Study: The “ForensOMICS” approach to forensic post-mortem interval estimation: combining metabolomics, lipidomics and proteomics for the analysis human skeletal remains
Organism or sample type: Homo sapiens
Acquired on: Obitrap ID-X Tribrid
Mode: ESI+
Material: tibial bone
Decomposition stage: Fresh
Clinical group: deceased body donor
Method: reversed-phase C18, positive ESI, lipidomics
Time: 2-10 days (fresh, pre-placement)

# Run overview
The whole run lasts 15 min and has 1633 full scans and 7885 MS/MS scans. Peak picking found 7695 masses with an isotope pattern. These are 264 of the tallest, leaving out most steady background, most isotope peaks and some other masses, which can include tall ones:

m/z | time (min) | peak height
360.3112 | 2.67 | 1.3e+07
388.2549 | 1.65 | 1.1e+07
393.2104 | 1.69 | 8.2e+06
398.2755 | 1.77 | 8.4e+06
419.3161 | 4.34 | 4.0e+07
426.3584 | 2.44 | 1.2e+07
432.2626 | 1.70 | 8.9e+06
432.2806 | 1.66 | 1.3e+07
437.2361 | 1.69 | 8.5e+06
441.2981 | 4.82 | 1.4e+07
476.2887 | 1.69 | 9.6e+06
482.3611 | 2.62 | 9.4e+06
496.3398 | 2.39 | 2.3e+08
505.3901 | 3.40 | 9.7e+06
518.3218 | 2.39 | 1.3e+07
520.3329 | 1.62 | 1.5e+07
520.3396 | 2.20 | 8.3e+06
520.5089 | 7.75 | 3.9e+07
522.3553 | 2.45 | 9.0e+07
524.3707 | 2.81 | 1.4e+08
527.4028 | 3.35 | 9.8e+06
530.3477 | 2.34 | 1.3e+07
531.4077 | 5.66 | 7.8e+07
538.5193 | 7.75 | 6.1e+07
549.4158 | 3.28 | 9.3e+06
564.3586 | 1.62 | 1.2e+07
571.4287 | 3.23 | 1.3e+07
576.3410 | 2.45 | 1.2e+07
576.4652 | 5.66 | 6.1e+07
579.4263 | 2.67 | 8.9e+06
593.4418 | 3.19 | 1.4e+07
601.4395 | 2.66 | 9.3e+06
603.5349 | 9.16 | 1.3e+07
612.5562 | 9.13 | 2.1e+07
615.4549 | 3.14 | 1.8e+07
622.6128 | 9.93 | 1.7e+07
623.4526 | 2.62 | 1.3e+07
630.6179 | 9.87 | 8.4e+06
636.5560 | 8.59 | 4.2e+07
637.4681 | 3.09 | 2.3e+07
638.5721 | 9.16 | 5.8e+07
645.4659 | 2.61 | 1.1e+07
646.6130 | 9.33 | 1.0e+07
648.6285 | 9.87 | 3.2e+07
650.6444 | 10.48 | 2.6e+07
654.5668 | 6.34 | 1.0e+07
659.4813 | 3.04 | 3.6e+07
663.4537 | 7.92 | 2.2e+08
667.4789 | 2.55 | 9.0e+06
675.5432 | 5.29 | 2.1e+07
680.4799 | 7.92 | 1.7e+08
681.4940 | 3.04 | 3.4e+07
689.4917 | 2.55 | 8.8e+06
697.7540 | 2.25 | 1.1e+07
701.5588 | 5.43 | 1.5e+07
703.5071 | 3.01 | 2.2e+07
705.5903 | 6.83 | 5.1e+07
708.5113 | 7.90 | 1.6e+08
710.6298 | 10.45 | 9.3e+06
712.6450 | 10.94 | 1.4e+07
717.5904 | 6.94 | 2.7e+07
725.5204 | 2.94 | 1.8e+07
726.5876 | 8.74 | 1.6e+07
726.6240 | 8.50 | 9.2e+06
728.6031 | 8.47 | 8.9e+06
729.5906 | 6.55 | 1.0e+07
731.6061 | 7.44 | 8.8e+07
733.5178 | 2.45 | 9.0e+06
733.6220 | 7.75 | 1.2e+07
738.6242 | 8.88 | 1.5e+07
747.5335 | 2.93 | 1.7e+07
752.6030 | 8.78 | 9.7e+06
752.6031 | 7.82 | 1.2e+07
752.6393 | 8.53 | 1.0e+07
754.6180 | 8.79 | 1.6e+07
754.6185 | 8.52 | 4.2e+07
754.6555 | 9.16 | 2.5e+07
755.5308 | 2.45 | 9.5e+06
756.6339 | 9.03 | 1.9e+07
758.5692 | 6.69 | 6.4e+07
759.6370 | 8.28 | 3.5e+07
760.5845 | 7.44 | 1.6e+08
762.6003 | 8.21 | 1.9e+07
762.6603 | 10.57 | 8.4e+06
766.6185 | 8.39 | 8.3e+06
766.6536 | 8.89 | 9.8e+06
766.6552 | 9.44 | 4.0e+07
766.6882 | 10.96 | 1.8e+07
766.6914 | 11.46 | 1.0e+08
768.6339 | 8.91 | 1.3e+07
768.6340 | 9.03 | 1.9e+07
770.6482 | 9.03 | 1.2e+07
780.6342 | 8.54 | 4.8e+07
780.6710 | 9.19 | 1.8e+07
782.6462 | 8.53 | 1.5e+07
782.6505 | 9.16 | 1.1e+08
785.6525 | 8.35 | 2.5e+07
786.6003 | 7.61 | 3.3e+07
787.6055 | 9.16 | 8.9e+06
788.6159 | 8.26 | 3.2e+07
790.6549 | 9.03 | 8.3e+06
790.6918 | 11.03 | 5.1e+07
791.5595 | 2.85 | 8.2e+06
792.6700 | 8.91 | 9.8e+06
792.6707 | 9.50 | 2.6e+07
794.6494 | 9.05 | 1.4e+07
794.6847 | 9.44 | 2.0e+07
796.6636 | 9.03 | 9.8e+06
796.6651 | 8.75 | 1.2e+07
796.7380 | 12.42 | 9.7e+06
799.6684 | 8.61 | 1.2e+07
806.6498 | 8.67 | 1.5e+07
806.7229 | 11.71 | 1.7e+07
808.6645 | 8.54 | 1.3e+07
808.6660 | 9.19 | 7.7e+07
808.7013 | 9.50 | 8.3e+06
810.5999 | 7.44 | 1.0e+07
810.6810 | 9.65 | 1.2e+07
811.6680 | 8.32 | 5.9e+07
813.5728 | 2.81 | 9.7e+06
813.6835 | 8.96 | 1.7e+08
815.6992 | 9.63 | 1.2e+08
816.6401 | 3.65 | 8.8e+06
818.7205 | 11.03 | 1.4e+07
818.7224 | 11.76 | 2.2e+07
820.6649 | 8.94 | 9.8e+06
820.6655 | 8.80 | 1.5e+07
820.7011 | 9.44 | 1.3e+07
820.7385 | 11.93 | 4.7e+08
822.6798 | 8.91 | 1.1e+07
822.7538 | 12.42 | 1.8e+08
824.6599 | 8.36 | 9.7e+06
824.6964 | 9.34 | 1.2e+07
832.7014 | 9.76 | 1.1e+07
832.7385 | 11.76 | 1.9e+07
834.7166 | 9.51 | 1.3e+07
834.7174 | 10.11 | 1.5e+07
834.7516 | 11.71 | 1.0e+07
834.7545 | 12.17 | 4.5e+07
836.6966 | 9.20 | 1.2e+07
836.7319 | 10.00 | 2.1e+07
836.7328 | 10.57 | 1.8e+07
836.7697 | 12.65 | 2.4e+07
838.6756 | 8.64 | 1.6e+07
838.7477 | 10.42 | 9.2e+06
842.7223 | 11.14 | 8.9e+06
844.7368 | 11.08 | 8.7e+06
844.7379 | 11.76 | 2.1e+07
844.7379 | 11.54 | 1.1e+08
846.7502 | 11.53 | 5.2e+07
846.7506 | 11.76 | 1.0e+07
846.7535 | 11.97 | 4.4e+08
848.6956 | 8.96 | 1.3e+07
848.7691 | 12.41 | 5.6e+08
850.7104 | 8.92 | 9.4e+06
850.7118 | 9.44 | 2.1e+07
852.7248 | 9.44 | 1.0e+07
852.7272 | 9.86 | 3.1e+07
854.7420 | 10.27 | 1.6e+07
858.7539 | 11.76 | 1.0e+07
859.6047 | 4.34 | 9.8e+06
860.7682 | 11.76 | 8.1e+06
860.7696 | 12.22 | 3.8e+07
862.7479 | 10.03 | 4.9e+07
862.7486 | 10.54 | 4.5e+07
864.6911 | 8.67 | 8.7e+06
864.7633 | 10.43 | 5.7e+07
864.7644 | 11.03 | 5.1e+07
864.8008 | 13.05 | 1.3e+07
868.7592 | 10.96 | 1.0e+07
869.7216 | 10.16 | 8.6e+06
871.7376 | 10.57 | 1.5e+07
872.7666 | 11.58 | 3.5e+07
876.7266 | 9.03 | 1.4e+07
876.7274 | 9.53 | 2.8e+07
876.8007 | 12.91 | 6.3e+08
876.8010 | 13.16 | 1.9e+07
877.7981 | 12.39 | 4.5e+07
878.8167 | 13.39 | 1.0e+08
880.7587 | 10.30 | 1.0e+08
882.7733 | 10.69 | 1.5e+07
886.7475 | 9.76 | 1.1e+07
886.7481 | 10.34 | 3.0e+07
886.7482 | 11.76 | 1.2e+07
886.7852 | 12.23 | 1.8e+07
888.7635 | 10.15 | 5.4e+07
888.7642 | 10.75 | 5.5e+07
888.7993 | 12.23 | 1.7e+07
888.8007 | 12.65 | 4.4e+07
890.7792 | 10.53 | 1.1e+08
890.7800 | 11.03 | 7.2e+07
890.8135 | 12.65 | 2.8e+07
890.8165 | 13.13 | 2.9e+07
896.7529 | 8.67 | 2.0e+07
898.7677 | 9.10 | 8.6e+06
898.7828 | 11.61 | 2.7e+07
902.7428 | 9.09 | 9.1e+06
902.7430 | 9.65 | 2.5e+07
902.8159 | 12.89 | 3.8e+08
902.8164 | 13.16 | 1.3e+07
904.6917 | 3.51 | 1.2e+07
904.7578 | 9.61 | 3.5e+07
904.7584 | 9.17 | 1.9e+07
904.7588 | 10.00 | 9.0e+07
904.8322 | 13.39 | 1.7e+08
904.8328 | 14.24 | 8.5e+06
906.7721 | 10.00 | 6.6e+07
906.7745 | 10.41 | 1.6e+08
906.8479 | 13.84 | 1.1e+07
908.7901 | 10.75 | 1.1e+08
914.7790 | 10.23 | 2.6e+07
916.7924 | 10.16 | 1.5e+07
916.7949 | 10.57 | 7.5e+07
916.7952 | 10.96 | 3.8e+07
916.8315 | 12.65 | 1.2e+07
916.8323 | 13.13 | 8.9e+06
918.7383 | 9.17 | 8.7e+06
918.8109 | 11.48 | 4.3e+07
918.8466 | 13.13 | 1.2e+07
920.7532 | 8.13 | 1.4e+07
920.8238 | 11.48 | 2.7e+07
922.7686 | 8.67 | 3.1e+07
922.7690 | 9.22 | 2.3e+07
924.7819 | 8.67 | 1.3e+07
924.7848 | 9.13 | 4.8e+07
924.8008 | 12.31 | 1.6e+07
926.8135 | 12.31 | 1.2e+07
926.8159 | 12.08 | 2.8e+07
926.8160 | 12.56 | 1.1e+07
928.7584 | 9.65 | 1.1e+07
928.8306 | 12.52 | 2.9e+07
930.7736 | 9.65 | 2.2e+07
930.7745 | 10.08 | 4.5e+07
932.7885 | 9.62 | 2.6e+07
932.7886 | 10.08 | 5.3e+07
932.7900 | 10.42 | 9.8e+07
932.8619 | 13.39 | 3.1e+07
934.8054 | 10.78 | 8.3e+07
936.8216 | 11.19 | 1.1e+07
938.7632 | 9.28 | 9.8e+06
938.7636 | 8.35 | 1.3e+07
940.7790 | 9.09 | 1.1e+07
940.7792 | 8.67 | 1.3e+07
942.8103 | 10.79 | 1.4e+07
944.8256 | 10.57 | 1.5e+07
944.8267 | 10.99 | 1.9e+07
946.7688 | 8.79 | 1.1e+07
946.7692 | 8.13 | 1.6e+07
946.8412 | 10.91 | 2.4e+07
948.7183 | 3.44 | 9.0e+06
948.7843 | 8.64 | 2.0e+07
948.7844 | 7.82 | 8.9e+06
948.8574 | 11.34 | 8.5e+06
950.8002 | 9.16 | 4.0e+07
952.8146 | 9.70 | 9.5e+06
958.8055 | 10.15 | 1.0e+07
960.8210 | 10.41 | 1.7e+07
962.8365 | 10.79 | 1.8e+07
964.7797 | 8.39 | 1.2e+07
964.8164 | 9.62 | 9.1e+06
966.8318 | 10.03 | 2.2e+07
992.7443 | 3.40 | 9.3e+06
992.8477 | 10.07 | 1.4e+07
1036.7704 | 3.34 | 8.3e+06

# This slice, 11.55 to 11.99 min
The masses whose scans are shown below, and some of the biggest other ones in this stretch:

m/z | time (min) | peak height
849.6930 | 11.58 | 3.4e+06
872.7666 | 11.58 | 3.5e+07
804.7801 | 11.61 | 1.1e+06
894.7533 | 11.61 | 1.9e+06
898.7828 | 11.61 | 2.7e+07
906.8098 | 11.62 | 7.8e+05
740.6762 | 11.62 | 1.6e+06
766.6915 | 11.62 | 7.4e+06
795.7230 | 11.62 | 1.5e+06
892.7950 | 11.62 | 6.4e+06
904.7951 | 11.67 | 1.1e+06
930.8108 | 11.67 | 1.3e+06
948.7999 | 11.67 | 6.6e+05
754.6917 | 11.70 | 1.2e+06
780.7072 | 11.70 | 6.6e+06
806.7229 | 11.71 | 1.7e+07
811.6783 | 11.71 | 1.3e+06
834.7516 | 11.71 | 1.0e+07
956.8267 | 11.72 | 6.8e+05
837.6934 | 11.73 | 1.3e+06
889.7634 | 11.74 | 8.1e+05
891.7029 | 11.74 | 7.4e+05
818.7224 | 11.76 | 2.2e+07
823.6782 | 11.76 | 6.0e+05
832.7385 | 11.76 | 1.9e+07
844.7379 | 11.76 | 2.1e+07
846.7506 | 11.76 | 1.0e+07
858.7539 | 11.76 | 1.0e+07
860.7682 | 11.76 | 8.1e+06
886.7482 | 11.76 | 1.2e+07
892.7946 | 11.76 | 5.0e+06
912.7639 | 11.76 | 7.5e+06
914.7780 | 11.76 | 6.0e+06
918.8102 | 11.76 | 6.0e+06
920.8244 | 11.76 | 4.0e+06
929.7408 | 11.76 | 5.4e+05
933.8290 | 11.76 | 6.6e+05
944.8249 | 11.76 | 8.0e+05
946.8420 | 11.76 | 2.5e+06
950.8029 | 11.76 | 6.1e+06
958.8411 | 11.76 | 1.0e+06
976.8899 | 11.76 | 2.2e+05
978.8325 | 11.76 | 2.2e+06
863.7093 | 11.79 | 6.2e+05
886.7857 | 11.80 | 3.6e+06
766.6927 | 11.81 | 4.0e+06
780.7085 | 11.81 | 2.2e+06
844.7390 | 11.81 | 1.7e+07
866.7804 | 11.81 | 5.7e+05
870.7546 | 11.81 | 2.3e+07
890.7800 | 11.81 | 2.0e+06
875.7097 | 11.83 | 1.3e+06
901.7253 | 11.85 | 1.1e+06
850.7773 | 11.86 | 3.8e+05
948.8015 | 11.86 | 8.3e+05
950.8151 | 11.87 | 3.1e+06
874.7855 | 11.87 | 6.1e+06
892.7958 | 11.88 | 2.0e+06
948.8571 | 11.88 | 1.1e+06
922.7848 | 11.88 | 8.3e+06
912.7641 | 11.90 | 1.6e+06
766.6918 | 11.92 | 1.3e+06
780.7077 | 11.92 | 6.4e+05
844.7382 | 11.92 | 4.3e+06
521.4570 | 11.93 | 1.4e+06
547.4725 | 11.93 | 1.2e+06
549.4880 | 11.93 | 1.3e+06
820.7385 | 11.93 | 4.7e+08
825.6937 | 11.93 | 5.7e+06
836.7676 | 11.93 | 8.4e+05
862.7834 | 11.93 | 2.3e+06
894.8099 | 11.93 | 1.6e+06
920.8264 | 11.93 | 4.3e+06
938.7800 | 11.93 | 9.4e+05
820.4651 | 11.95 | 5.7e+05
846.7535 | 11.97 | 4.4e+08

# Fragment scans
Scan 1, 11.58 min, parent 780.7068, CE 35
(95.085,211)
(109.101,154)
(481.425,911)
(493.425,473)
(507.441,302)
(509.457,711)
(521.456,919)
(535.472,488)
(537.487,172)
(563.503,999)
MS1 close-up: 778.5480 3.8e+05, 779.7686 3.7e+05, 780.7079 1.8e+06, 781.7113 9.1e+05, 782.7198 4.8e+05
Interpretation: Lipid: TG 45:1 (C48H90O6, [M+NH4]+).
Assigned peaks: 563.503 C36H67O4+ | 537.487 C34H65O4+ | 535.472 C34H63O4+ | 521.456 C33H61O4+ | 509.457 C32H61O4+ | 507.441 C32H59O4+ | 493.425 C31H57O4+ | 481.425 C30H57O4+ | 109.101 C8H13+ | 95.085 C7H11+

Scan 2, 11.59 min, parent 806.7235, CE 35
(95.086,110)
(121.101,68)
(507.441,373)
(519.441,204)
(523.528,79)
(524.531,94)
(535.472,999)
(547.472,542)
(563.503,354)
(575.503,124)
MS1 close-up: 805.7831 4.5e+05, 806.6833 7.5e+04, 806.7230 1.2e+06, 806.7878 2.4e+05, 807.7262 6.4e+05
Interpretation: Level 3: TG 47:2 | C50H92O6 | [M+NH4]+.
Assigned peaks: 575.503 C37H67O4+ | 563.503 C36H67O4+ | 547.472 C35H63O4+ | 535.472 C34H63O4+ | 519.441 C33H59O4+ | 507.441 C32H59O4+ | 121.101 C9H13+ | 95.086 C7H11+

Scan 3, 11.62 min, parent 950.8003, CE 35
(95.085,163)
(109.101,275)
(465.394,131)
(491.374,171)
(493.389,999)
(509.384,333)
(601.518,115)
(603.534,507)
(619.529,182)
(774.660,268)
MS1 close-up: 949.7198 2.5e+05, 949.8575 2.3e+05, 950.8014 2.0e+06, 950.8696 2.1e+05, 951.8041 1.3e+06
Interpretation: Low-mass fragments fit 109.101 C8H13+, 95.085 C7H11+.

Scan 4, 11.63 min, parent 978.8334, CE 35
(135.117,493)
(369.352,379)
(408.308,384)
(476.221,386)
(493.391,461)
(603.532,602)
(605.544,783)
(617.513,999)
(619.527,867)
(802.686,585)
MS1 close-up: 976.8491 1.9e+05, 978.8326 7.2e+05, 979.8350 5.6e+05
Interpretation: Low-mass fragments fit 135.117 C10H15+.

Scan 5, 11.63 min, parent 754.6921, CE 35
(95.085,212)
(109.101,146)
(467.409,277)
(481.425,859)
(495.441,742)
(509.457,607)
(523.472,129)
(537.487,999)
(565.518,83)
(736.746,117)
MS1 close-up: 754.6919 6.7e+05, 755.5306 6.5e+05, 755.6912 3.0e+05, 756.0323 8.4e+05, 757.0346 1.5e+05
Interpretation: Level 3: TG 43:0 | C46H88O6 | [M+NH4]+. Sum composition; the individual chains are not resolved.
Assigned peaks: 565.518 C36H69O4+ | 537.487 C34H65O4+ | 523.472 C33H63O4+ | 509.457 C32H61O4+ | 495.441 C31H59O4+ | 481.425 C30H57O4+ | 467.409 C29H55O4+ | 109.101 C8H13+ | 95.085 C7H11+

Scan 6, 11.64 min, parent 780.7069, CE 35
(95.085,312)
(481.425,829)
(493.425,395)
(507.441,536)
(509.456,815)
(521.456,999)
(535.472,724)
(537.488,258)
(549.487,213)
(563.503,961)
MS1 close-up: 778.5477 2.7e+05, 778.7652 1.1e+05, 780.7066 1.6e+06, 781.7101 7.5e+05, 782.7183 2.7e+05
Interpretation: triacylglycerol; TG 45:1; C48H90O6; [M+NH4]+.
Assigned peaks: 563.503 C36H67O4+ | 549.487 C35H65O4+ | 537.488 C34H65O4+ | 535.472 C34H63O4+ | 521.456 C33H61O4+ | 509.456 C32H61O4+ | 507.441 C32H59O4+ | 493.425 C31H57O4+ | 481.425 C30H57O4+ | 95.085 C7H11+

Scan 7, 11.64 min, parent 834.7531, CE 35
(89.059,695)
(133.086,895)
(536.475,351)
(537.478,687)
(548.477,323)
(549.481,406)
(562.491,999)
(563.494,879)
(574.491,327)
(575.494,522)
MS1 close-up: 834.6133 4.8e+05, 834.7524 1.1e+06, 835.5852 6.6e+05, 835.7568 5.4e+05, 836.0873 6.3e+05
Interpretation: Ion formula probably C52H100NO6+.

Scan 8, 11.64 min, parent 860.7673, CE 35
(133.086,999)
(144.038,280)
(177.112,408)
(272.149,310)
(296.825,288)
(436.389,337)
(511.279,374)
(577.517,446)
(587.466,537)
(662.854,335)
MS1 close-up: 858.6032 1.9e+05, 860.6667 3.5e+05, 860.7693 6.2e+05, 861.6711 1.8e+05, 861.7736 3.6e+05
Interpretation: Ion formula probably C54H102NO6+. This scan alone may not settle the call.

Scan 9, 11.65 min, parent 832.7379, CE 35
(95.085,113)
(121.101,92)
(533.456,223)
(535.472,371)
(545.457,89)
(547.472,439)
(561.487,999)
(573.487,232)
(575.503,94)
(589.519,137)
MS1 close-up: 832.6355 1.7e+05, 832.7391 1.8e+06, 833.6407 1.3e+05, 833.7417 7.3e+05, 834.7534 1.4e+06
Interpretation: Level 3: TG 49:3 | C52H94O6 | [M+NH4]+.
Assigned peaks: 589.519 C38H69O4+ | 575.503 C37H67O4+ | 573.487 C37H65O4+ | 561.487 C36H65O4+ | 547.472 C35H63O4+ | 545.457 C35H61O4+ | 535.472 C34H63O4+ | 533.456 C34H61O4+ | 121.101 C9H13+ | 95.085 C7H11+

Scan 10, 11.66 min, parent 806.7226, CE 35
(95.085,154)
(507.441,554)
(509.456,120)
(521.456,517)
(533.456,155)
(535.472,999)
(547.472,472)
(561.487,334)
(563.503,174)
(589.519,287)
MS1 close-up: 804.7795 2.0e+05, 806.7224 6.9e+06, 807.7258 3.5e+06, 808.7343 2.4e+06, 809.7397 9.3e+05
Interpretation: triacylglycerol; TG 47:2; C50H92O6; [M+NH4]+.
Assigned peaks: 589.519 C38H69O4+ | 563.503 C36H67O4+ | 561.487 C36H65O4+ | 547.472 C35H63O4+ | 535.472 C34H63O4+ | 533.456 C34H61O4+ | 521.456 C33H61O4+ | 509.456 C32H61O4+ | 507.441 C32H59O4+ | 95.085 C7H11+

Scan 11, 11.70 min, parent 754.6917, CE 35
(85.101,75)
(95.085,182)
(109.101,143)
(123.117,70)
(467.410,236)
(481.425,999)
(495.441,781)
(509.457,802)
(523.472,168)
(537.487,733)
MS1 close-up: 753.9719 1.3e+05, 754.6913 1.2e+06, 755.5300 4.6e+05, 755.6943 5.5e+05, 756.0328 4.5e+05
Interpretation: Level 3: TG 43:0 | C46H88O6 | [M+NH4]+.
Assigned peaks: 537.487 C34H65O4+ | 523.472 C33H63O4+ | 509.457 C32H61O4+ | 495.441 C31H59O4+ | 481.425 C30H57O4+ | 467.410 C29H55O4+ | 123.117 C9H15+ | 109.101 C8H13+ | 95.085 C7H11+ | 85.101 C6H13+

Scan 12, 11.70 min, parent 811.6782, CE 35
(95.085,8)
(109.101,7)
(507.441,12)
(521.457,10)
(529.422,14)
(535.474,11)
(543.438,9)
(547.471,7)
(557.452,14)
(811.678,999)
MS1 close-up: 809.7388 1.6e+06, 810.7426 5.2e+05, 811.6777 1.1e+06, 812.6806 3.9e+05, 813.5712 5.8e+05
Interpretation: Elutes with scan 2, and together they fit one molecule, C50H92O6, as [M+NH4]+ there and [M+Na]+ here. So this ion is probably C50H92NaO6+.
Assigned peaks: 811.678 precursor | 557.452 C34H62NaO4+ | 547.471 C35H63O4+ | 521.457 C33H61O4+ | 507.441 C32H59O4+ | 109.101 C8H13+ | 95.085 C7H11+

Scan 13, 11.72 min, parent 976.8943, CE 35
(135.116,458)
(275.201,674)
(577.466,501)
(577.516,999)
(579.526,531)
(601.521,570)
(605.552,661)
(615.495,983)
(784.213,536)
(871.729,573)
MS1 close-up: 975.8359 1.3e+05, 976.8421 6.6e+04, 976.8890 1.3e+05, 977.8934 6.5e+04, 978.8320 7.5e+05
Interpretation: Low-mass fragments fit 135.116 C10H15+.

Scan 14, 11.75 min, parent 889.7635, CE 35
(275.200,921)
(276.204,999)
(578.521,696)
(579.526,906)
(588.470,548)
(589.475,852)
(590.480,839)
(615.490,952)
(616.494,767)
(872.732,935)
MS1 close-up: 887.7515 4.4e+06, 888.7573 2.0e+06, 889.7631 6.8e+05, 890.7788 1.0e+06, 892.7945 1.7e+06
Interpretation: Ion formula probably C59H101O5+. Much of the strong signal is not assigned to this ion.

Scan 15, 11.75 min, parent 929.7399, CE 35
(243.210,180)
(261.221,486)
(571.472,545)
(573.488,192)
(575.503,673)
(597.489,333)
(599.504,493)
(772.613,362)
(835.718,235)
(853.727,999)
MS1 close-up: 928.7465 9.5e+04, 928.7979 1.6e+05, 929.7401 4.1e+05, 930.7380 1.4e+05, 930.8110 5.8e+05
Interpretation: Unknown.

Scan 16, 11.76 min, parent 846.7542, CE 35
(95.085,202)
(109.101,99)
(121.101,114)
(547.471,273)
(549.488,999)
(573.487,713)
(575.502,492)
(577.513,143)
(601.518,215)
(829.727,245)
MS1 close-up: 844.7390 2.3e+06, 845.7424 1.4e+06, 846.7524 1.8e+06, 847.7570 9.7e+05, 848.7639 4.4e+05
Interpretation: Lipid: TG 50:3 (C53H96O6, [M+NH4]+).
Assigned peaks: 829.727 C53H97O6+ (NH3 lost) | 601.518 C39H69O4+ | 575.502 C37H67O4+ | 573.487 C37H65O4+ | 549.488 C35H65O4+ | 547.471 C35H63O4+ | 121.101 C9H13+ | 109.101 C8H13+ | 95.085 C7H11+

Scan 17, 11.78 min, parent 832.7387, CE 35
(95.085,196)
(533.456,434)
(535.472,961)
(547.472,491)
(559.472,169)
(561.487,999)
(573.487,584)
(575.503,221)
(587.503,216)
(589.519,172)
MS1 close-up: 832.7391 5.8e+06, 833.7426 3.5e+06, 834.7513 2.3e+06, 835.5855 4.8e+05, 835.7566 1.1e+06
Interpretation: triacylglycerol; TG 49:3; C52H94O6; [M+NH4]+.
Assigned peaks: 589.519 C38H69O4+ | 587.503 C38H67O4+ | 575.503 C37H67O4+ | 573.487 C37H65O4+ | 561.487 C36H65O4+ | 559.472 C36H63O4+ | 547.472 C35H63O4+ | 535.472 C34H63O4+ | 533.456 C34H61O4+ | 95.085 C7H11+

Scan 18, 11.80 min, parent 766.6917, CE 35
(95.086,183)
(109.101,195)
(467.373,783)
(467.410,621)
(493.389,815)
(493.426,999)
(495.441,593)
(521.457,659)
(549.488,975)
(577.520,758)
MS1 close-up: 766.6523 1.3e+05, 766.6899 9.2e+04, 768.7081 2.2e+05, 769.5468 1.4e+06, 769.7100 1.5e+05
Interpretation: Ion C47H92NO6+, likely [M+NH4]+ of C47H88O6; structure open. Class: Glycerolipids.
Assigned peaks: 577.520 C37H69O4+ | 549.488 C35H65O4+ | 521.457 C33H61O4+ | 495.441 C31H59O4+ | 493.426 C31H57O4+ | 467.410 C29H55O4+ | 467.373 C28H51O5+ | 109.101 C8H13+ | 95.086 C7H11+

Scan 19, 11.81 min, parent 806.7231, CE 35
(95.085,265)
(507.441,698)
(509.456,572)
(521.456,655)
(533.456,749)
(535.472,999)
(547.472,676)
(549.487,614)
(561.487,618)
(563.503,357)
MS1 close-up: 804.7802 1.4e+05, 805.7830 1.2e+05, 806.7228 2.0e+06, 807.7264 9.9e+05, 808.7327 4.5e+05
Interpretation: [M+NH4]+ of TG 47:2, C50H92O6 (rule-based lipid annotation).
Assigned peaks: 563.503 C36H67O4+ | 561.487 C36H65O4+ | 549.487 C35H65O4+ | 547.472 C35H63O4+ | 535.472 C34H63O4+ | 533.456 C34H61O4+ | 521.456 C33H61O4+ | 509.456 C32H61O4+ | 507.441 C32H59O4+ | 95.085 C7H11+

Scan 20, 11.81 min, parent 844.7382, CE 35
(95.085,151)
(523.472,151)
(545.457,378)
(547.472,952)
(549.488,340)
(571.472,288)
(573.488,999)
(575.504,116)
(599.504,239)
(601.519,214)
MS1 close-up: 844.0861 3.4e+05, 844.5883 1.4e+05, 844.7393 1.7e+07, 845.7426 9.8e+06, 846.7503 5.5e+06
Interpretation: [M+NH4]+ of TG 50:4, C53H94O6 (rule-based lipid annotation).
Assigned peaks: 601.519 C39H69O4+ | 599.504 C39H67O4+ | 575.504 C37H67O4+ | 573.488 C37H65O4+ | 571.472 C37H63O4+ | 549.488 C35H65O4+ | 547.472 C35H63O4+ | 545.457 C35H61O4+ | 523.472 C33H63O4+ | 95.085 C7H11+

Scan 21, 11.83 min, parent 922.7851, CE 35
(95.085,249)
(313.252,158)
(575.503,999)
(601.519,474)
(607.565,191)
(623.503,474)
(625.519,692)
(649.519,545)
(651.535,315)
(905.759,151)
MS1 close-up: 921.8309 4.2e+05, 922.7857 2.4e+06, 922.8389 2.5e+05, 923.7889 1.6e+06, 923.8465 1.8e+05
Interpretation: Lipid: TG 56:7 (C59H100O6, [M+NH4]+).
Assigned peaks: 905.759 C59H101O6+ (NH3 lost) | 651.535 C43H71O4+ | 649.519 C43H69O4+ | 625.519 C41H69O4+ | 623.503 C41H67O4+ | 607.565 C39H75O4+ | 601.519 C39H69O4+ | 575.503 C37H67O4+ | 313.252 C22H33O+ | 95.085 C7H11+

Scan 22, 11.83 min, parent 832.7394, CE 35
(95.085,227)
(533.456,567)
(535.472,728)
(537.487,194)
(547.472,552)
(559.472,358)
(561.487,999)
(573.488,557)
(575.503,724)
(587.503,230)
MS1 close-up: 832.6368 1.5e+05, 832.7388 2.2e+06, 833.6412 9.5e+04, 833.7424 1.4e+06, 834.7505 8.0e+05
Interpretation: [M+NH4]+ of TG 49:3, C52H94O6 (rule-based lipid annotation).
Assigned peaks: 587.503 C38H67O4+ | 575.503 C37H67O4+ | 573.488 C37H65O4+ | 561.487 C36H65O4+ | 559.472 C36H63O4+ | 547.472 C35H63O4+ | 537.487 C34H65O4+ | 535.472 C34H63O4+ | 533.456 C34H61O4+ | 95.085 C7H11+

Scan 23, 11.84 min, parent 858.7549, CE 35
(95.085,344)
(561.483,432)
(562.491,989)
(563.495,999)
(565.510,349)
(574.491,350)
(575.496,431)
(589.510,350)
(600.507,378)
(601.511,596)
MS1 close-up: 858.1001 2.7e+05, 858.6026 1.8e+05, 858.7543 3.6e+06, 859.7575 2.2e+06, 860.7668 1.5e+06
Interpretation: Level 3: TG 51:4 | C54H96O6 | [M+NH4]+.
Assigned peaks: 95.085 C7H11+

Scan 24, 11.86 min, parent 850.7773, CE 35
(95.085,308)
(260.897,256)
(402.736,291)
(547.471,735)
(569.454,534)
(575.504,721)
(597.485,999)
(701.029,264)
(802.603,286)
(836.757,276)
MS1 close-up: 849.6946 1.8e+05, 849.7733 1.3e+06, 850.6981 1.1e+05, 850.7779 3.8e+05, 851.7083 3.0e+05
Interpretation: Composition C53H102NO6+; not identified further. What was isolated is the M+2 isotope of that ion.

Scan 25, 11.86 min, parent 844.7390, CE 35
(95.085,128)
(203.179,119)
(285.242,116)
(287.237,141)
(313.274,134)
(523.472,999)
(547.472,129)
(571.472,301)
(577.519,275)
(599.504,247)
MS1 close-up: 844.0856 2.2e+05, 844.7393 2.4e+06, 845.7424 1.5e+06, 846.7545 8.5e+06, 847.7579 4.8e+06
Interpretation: Ion C53H98NO6+, likely [M+NH4]+ of C53H94O6; structure open. Class: Glycerolipids.
Assigned peaks: 599.504 C39H67O4+ | 577.519 C37H69O4+ | 571.472 C37H63O4+ | 547.472 C35H63O4+ | 523.472 C33H63O4+ | 313.274 C19H37O3+ | 287.237 C20H31O+ | 285.242 C17H33O3+ | 203.179 C15H23+ | 95.085 C7H11+

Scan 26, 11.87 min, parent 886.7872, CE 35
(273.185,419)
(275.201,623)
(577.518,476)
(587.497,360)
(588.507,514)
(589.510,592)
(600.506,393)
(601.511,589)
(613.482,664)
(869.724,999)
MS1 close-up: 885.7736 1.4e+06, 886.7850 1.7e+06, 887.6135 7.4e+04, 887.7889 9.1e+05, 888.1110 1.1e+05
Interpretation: triacylglycerol; TG 53:4; C56H100O6; [M+NH4]+. Only the total of carbons and double bonds is known.
Assigned peaks: 577.518 C37H69O4+ | 275.201 C18H27O2+ | 273.185 C18H25O2+

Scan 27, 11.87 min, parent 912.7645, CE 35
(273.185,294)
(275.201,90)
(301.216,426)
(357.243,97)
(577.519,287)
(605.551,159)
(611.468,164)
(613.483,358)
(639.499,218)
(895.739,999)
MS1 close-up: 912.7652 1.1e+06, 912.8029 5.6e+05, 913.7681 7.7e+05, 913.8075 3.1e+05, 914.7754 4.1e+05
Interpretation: Ion formula probably C57H102NO7+.
Assigned peaks: 895.739 C57H99O7+ (NH3 lost) | 639.499 C41H67O5+ | 613.483 C39H65O5+ | 611.468 C39H63O5+ | 605.551 C39H73O4+ | 577.519 C37H69O4+ | 301.216 C20H29O2+ | 275.201 C18H27O2+ | 273.185 C18H25O2+

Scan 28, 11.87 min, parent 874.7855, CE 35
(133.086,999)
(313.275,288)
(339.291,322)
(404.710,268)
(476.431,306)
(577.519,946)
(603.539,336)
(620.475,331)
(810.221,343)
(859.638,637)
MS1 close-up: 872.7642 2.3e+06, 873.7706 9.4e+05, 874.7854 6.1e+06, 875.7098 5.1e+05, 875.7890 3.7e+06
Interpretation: Composition C55H104NO6+; not identified further. Class: Glycerolipids.
Assigned peaks: 577.519 C37H69O4+ | 476.431 C27H58NO5+ | 339.291 C24H37N+• | 313.275 C22H35N+•

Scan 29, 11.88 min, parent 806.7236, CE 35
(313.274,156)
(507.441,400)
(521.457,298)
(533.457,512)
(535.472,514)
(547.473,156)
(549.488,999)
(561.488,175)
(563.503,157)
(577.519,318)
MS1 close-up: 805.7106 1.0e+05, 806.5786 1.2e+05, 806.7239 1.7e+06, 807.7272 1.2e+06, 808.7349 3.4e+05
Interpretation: triacylglycerol; TG 47:2; C50H92O6; [M+NH4]+.
Assigned peaks: 577.519 C37H69O4+ | 563.503 C36H67O4+ | 561.488 C36H65O4+ | 549.488 C35H65O4+ | 547.473 C35H63O4+ | 535.472 C34H63O4+ | 533.457 C34H61O4+ | 521.457 C33H61O4+ | 507.441 C32H59O4+

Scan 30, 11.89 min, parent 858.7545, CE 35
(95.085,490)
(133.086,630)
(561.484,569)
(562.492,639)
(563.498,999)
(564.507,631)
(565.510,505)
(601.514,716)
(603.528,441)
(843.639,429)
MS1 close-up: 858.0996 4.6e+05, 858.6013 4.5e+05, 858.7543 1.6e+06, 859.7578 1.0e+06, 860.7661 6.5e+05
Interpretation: [M+NH4]+ of TG 51:4, C54H96O6 (rule-based lipid annotation).
Assigned peaks: 95.085 C7H11+

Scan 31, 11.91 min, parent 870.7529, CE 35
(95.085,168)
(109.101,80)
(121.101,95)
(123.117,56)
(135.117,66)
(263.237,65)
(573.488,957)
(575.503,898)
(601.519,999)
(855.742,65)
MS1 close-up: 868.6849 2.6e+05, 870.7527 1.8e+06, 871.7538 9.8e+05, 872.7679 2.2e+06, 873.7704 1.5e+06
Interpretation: Ion formula probably C55H100NO6+.
Assigned peaks: 601.519 C39H69O4+ | 575.503 C37H67O4+ | 573.488 C37H65O4+ | 263.237 C18H31O+ | 135.117 C10H15+ | 123.117 C9H15+ | 121.101 C9H13+ | 109.101 C8H13+ | 95.085 C7H11+

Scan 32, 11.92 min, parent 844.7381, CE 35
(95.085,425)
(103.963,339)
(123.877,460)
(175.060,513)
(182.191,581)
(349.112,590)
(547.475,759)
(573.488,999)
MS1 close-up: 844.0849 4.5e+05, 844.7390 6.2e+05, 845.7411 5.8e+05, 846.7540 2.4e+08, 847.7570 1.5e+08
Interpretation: Composition C53H98NO6+; not identified further. Class: Glycerolipids.
Assigned peaks: 573.488 C37H65O4+ | 182.191 C12H24N+ | 175.060 C7H11O5+ | 95.085 C7H11+

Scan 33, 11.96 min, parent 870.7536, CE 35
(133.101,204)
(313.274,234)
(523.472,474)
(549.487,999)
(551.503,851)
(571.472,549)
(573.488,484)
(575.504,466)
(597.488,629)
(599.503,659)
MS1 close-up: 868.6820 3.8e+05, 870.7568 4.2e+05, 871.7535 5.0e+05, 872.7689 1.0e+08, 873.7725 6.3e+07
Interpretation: Level 3: TG 52:5 | C55H96O6 | [M+NH4]+.
Assigned peaks: 599.503 C39H67O4+ | 597.488 C39H65O4+ | 575.504 C37H67O4+ | 573.488 C37H65O4+ | 571.472 C37H63O4+ | 551.503 C35H67O4+ | 549.487 C35H65O4+ | 523.472 C33H63O4+ | 313.274 C19H37O3+ | 133.101 C10H13+

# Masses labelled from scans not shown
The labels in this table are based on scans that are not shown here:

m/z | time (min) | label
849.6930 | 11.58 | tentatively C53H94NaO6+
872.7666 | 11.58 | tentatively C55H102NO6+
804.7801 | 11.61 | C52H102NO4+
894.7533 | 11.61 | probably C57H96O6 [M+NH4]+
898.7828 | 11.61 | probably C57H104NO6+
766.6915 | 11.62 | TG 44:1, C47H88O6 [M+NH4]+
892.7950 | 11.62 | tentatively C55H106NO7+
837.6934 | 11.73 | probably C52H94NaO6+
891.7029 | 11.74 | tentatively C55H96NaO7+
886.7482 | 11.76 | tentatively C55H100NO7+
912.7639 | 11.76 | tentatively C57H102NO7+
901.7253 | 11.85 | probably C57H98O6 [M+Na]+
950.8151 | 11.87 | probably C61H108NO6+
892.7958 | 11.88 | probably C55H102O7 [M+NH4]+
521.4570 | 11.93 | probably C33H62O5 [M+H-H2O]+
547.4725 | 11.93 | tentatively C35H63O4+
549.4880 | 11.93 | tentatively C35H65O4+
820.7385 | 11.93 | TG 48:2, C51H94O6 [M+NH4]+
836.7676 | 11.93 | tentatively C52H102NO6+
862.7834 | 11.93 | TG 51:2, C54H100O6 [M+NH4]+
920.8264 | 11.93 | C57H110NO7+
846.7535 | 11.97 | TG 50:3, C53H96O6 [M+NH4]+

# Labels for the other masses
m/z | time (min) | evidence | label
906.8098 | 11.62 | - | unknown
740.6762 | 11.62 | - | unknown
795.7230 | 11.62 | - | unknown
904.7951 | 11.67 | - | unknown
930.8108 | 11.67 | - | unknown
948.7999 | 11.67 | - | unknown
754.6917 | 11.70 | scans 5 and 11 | TG 43:0, C46H88O6 [M+NH4]+
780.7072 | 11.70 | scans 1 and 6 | TG 45:1, C48H90O6 [M+NH4]+
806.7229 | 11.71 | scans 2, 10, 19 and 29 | TG 47:2, C50H92O6 [M+NH4]+
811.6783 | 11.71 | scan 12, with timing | probably [M+Na]+ of the molecule that gives 806.7229 (TG 47:2)
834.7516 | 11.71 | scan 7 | tentatively C52H100NO6+
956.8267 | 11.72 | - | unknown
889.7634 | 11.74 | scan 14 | tentatively C59H101O5+ (the spectrum may be mixed)
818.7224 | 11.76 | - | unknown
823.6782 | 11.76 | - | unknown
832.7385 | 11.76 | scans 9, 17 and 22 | TG 49:3, C52H94O6 [M+NH4]+
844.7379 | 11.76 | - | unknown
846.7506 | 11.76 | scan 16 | TG 50:3, C53H96O6 [M+NH4]+
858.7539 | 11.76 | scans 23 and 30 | TG 51:4, C54H96O6 [M+NH4]+
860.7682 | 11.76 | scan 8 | tentatively C54H102NO6+
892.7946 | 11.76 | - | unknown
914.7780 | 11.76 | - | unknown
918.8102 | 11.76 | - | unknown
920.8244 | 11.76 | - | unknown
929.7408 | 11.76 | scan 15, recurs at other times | unknown (perhaps background, or a peak's tail)
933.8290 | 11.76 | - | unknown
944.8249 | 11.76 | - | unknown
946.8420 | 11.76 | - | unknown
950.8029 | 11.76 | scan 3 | unknown
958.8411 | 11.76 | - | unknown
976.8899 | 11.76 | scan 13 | unknown
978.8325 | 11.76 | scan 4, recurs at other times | unknown (perhaps background, or a peak's tail)
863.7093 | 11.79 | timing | probably [M+Na]+ of the molecule that gives 858.7539 (TG 51:4)
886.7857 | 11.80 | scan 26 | TG 53:4, C56H100O6 [M+NH4]+
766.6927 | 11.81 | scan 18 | probably C47H88O6 [M+NH4]+
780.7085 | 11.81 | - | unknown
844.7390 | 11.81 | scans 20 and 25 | TG 50:4, C53H94O6 [M+NH4]+
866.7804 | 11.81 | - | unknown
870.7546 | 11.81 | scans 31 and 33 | TG 52:5, C55H96O6 [M+NH4]+
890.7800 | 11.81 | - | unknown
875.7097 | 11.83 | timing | probably [M+Na]+ of the molecule that gives 870.7546 (TG 52:5)
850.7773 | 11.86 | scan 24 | perhaps an isotope peak of C53H102NO6+
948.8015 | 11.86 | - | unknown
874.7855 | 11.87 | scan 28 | C55H104NO6+
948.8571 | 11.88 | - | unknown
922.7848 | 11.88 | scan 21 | TG 56:7, C59H100O6 [M+NH4]+
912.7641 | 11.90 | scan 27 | tentatively C57H102NO7+
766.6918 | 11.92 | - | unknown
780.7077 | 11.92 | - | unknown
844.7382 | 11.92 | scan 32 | C53H98NO6+
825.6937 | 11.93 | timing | probably [M+Na]+ of the molecule that gives 820.7385 (TG 48:2)
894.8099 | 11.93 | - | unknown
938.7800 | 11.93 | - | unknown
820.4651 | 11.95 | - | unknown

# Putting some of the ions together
- At 11.71 min, 2 masses probably come from one molecule, TG 47:2 (C50H92O6): 806.7229 [M+NH4]+ and 811.6783 [M+Na]+.
- At 11.76 min, 2 masses probably come from one molecule, TG 51:4 (C54H96O6): 858.7539 [M+NH4]+ and 863.7093 [M+Na]+.
- At 11.81 min, 2 masses probably come from one molecule, TG 52:5 (C55H96O6): 870.7546 [M+NH4]+ and 875.7097 [M+Na]+.
- At 11.93 min, 2 masses probably come from one molecule, TG 48:2 (C51H94O6): 820.7385 [M+NH4]+ and 825.6937 [M+Na]+.